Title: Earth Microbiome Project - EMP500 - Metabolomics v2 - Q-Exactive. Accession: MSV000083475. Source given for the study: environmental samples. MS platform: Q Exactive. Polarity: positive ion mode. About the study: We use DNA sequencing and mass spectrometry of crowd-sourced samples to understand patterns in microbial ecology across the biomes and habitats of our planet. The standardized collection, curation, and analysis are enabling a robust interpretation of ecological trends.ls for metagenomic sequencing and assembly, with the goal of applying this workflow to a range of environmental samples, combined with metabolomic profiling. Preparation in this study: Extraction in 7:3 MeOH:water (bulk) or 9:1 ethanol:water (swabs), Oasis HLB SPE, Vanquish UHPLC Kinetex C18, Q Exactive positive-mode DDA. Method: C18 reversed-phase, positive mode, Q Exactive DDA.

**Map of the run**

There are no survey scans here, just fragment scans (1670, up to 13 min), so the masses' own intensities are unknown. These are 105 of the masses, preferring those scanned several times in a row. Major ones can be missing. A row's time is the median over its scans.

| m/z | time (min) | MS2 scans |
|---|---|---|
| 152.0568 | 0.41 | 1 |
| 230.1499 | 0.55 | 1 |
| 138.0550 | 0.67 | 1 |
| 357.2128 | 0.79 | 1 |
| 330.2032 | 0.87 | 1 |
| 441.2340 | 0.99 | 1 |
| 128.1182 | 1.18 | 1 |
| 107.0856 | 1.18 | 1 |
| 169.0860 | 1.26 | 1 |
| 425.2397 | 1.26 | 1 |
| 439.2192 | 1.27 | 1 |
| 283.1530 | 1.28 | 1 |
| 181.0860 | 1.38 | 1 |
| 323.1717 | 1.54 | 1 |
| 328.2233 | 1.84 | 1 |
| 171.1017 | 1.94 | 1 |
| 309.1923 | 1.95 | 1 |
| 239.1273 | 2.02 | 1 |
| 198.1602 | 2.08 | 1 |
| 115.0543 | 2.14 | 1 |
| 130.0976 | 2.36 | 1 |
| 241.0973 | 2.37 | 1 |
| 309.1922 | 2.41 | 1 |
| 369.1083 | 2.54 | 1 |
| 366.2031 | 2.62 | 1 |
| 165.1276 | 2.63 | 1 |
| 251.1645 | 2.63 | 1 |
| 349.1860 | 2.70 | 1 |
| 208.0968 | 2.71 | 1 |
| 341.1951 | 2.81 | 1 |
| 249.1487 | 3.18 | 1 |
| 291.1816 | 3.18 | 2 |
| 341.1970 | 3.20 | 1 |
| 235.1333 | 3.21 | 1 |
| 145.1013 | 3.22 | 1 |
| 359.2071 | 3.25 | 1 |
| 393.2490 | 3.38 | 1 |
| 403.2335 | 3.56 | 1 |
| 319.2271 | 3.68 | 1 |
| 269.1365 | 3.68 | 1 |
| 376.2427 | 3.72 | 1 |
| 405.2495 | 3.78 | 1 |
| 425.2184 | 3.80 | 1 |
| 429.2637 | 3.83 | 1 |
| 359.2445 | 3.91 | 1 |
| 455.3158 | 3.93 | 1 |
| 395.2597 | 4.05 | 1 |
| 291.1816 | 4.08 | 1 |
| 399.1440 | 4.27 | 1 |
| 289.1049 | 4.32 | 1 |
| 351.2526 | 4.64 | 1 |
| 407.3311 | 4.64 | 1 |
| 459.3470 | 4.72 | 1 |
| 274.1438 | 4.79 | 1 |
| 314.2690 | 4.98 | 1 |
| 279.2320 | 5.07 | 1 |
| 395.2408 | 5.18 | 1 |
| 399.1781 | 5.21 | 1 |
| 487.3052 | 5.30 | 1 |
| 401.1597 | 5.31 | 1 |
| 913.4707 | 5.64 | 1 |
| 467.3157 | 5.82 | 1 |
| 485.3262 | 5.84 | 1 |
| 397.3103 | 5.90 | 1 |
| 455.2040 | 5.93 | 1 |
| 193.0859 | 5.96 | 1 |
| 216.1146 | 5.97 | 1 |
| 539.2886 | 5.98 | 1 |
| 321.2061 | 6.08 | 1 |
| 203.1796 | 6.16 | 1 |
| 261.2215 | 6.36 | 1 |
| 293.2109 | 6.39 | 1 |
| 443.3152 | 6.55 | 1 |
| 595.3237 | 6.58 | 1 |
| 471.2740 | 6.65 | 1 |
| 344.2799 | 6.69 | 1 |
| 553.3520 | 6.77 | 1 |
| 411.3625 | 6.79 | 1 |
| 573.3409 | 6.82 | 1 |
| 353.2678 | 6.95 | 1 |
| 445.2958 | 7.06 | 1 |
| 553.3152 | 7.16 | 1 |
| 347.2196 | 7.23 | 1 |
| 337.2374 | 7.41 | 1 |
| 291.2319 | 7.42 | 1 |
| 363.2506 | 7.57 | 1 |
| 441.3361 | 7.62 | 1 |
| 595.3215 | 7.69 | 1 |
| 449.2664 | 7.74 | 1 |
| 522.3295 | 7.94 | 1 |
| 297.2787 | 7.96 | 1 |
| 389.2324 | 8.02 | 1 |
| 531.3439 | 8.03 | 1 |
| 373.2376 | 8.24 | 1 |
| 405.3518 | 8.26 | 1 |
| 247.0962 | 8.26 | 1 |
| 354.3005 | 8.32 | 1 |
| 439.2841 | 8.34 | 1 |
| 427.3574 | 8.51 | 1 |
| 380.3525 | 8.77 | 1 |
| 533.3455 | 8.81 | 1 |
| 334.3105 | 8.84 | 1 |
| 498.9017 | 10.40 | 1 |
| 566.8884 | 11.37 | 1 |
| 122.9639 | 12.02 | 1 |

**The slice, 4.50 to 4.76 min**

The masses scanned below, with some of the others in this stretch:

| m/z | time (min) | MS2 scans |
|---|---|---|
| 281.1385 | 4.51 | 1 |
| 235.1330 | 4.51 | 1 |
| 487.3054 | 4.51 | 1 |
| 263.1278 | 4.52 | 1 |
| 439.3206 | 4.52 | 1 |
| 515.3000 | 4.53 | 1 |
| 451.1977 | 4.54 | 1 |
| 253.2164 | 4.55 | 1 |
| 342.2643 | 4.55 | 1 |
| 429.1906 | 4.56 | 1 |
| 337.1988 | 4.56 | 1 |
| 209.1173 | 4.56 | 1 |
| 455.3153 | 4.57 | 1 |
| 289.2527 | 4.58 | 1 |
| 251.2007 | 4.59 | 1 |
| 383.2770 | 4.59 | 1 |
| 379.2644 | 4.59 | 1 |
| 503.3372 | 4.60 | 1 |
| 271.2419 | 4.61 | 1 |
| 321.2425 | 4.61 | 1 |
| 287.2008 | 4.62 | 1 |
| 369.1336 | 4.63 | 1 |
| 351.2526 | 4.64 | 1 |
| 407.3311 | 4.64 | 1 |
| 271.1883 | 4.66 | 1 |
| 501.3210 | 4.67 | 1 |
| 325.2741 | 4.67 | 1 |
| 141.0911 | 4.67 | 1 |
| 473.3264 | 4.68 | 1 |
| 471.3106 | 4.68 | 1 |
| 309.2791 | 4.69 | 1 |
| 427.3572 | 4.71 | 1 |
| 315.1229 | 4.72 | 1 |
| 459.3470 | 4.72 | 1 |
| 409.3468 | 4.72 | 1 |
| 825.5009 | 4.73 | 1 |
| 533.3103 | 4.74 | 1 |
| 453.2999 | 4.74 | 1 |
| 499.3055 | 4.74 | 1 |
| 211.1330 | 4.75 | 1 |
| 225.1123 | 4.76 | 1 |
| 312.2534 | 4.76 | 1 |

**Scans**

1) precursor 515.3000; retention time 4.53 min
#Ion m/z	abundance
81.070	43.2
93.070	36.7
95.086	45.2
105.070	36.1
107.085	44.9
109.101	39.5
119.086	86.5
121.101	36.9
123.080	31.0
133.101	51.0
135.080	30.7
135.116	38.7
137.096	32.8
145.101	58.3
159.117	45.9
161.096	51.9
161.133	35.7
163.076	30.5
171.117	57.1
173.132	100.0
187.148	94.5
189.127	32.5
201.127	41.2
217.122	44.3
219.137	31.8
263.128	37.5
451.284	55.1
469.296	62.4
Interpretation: Composition C30H43O7+; not identified further.

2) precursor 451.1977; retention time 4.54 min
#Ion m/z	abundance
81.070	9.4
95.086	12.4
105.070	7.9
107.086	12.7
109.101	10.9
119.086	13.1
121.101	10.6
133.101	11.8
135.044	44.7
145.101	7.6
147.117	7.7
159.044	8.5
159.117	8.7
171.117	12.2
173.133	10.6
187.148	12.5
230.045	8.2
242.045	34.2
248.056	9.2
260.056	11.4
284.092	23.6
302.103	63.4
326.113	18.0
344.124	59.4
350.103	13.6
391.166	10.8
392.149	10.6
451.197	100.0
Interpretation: Likely formula C24H26N4O5 ([M+H]+, ion C24H27N4O5+).

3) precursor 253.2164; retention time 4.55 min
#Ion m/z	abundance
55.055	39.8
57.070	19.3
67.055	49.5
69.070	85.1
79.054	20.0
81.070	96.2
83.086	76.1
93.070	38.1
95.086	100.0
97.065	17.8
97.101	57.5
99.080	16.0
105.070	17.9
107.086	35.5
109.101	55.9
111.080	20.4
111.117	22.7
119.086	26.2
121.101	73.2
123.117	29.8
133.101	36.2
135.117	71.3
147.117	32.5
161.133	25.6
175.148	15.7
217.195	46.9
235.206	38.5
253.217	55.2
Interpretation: Composition C16H29O2+; not identified further.

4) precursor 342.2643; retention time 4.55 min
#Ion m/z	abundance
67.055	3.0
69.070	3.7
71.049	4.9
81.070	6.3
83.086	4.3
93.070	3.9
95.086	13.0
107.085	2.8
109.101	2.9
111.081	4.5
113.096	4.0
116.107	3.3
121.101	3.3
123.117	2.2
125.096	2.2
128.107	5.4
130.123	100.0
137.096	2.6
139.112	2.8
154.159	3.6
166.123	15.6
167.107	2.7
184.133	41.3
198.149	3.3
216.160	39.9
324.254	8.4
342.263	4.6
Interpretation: Composition C19H36NO4+; not identified further.

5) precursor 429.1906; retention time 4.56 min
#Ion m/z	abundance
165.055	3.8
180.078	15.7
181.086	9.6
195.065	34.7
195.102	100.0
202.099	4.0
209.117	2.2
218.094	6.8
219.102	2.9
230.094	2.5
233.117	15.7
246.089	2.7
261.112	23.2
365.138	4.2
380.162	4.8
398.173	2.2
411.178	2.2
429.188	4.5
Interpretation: Composition C24H29O7+; not identified further.

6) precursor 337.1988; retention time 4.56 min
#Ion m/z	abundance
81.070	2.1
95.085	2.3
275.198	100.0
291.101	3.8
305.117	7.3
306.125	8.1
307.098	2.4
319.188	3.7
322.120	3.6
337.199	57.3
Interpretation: Likely formula C17H30O5 ([M+Na]+, ion C17H30NaO5+).

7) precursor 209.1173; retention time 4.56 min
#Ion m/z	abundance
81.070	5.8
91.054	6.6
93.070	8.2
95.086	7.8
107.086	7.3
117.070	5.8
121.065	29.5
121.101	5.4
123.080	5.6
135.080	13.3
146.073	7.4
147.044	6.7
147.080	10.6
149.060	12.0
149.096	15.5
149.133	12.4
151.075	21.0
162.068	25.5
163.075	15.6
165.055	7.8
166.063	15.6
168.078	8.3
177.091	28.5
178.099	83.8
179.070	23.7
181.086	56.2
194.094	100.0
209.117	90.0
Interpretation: Composition C12H17O3+; not identified further.

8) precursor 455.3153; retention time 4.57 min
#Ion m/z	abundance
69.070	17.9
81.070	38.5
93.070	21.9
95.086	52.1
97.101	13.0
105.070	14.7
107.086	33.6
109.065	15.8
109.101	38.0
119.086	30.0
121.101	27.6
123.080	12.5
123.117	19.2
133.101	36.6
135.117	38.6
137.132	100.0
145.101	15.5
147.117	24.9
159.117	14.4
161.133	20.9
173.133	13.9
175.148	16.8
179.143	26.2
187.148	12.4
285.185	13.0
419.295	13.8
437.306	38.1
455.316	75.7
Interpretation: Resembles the [M+H-H2O]+ spectrum of enoxolone (CC1(C(=O)O)CCC2(C)CCC3(C)C(=CC(=O)C4C5(C)CCC(O)C(C)(C)C5CCC43C)C2C1, m/z 453.3363); the precursor differs by +O -CH2. (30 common, 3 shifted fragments) Ion formula C29H43O4+. Treat the relationship as a lead only.

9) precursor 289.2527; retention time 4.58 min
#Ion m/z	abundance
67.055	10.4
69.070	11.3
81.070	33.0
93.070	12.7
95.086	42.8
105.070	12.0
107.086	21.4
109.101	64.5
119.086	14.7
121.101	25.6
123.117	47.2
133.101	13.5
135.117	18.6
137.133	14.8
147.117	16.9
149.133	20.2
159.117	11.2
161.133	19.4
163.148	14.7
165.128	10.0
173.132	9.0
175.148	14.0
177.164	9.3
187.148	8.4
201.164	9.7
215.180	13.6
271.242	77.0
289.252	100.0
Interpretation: Composition C20H33O+; not identified further.

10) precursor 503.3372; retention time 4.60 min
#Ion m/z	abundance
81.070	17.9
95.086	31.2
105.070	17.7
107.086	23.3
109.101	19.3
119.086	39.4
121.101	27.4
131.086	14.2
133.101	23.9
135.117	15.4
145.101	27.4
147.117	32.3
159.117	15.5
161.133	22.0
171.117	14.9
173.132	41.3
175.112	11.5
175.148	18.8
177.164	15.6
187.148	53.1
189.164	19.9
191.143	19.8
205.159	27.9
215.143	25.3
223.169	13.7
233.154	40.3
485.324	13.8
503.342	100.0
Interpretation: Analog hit: Arjungenin | CC1(C)CCC2(C(=O)O)CCC3(C)C(=CCC4C5(C)CC(O)C(O)C(C)(CO)C5CCC43C)C2C1O | [M+H-H2O]+ | delta +15.9949 | +O. (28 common, 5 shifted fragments) Ion formula C30H47O6+. Suggests an extra oxygen (hydroxylated or oxidized form). Treat the relationship as a lead only.

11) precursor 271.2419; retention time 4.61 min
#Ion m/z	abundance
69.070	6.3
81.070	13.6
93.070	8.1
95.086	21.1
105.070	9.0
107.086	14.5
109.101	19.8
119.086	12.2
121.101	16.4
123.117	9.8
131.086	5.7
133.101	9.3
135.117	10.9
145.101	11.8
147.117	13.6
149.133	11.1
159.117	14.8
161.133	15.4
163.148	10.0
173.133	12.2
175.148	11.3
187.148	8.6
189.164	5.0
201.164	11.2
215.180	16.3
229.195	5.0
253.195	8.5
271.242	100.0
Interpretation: Composition C20H31+; not identified further.

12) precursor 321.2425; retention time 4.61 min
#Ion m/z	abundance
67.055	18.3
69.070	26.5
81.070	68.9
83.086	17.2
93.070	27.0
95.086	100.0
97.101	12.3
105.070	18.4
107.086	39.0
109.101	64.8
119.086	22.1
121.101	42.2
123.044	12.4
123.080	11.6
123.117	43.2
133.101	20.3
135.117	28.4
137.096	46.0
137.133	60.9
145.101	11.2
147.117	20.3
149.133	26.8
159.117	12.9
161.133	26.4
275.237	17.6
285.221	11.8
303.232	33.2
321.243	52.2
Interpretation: Composition C20H33O3+; not identified further.

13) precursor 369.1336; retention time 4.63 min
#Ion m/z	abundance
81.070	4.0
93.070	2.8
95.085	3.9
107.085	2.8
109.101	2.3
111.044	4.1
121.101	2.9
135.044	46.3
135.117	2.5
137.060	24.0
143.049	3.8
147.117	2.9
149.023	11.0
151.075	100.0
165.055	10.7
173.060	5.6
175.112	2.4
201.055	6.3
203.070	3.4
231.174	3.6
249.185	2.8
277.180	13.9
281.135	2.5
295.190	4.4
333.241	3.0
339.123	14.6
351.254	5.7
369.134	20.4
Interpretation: Composition C21H21O6+; not identified further.

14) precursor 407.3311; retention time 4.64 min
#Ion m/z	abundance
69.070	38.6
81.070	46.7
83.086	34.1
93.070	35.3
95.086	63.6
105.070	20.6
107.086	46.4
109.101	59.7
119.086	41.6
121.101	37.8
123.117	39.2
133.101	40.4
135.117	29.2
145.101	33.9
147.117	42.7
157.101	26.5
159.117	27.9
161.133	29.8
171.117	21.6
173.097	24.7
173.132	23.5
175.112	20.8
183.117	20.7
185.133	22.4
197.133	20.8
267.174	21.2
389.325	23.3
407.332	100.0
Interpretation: Best ion formula, uncertain: C29H43O+.

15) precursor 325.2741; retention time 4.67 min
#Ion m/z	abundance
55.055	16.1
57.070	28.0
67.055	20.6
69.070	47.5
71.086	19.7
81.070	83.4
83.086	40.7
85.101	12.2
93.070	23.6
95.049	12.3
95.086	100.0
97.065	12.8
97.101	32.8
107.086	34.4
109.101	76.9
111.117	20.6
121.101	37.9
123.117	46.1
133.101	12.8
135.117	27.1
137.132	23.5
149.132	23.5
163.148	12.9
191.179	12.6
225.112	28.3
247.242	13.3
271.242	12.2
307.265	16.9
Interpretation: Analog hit: FA 18:1 | [M+H]+ | delta +42.0106 | +C2H2O. (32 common, 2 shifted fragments) Formula C20H36O3, [M+H]+. The link is tentative.

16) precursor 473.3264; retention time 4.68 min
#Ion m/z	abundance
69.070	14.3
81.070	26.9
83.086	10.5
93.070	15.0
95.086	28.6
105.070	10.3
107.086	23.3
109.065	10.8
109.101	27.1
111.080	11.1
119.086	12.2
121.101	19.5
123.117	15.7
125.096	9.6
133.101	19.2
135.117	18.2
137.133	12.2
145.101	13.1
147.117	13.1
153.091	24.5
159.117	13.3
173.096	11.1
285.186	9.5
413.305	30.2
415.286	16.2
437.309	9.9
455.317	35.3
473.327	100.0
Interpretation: Composition C29H45O5+; not identified further.

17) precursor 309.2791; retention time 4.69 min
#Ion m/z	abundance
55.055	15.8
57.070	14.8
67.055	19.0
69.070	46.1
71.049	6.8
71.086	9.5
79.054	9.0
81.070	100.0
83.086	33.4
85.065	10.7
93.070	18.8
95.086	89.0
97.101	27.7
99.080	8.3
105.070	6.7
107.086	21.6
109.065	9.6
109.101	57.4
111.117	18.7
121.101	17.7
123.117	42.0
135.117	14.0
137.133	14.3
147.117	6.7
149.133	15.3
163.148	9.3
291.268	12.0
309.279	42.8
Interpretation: Composition C20H37O2+; not identified further.

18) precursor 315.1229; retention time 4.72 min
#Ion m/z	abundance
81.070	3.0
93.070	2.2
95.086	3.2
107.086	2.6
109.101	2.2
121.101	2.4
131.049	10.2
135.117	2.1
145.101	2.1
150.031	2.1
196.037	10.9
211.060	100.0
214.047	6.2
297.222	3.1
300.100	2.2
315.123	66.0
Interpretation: Likely formula C18H18O5 ([M+H]+, ion C18H19O5+).

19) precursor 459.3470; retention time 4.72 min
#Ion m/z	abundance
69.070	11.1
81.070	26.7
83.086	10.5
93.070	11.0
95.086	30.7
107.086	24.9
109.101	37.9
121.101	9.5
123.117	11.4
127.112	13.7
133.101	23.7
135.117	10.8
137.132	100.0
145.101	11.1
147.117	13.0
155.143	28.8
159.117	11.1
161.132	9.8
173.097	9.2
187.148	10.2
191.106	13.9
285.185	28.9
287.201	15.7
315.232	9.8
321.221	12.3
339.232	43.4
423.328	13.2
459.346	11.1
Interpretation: Composition C29H47O4+; not identified further.

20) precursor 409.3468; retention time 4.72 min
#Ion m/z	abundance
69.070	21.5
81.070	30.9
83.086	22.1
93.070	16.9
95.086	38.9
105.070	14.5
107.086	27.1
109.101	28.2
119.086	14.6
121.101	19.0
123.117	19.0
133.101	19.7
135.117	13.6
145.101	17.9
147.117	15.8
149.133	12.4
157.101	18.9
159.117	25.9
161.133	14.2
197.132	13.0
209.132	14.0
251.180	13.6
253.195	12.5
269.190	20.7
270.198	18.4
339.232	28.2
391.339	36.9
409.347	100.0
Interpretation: Composition C29H45O+; not identified further.

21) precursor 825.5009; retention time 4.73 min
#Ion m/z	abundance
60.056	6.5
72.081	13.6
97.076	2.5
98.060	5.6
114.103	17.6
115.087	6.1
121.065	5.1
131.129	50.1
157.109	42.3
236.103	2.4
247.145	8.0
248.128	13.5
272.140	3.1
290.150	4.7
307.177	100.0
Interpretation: Small ions: 157.109 C6H13N4O+, 131.129 C5H15N4+, 115.087 C5H11N2O+, 114.103 C5H12N3+, 72.081 C4H10N+.

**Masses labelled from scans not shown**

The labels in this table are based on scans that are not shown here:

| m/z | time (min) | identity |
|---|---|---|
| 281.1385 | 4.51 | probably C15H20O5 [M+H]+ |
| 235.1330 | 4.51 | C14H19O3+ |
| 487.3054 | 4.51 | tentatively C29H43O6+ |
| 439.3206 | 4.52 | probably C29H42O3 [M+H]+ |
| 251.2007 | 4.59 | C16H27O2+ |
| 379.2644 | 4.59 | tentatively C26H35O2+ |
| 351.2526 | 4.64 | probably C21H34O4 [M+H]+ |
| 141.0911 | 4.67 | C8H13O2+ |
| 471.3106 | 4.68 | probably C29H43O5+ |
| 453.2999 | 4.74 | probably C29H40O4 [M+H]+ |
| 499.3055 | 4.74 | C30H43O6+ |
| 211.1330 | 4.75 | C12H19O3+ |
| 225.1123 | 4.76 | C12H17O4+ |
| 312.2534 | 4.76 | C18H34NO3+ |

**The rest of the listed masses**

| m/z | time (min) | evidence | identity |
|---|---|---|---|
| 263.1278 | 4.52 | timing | probably [M+H-H2O]+ of the molecule that gives 281.1385 (C15H20O5) |
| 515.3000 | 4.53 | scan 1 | C30H43O7+ |
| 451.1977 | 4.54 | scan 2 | probably C24H26N4O5 [M+H]+ |
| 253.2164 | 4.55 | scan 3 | C16H29O2+ |
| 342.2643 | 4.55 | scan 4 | C19H36NO4+ |
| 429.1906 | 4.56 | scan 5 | C24H29O7+ |
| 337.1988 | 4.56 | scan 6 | probably C17H30O5 [M+Na]+ |
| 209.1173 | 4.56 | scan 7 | C12H17O3+ |
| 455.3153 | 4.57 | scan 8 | C29H43O4+ |
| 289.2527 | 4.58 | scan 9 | C20H33O+ |
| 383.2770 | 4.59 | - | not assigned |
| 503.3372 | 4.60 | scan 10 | C30H47O6+ |
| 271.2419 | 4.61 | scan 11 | C20H31+ |
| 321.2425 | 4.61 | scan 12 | C20H33O3+ |
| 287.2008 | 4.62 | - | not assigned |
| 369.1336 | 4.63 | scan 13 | C21H21O6+ |
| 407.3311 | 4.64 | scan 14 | tentatively C29H43O+ |
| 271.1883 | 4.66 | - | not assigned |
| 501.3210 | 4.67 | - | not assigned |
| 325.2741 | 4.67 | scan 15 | probably C20H36O3 [M+H]+ |
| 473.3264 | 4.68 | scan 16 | C29H45O5+ |
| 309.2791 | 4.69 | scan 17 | C20H37O2+ |
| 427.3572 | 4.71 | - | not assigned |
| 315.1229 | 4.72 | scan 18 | probably C18H18O5 [M+H]+ |
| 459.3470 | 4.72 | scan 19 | C29H47O4+ |
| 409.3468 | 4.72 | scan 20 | C29H45O+ |
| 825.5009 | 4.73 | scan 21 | not assigned |
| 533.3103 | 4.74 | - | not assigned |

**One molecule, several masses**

- At 4.51 min, 2 masses probably come from one molecule, C15H20O5: 281.1385 [M+H]+ and 263.1278 [M+H-H2O]+.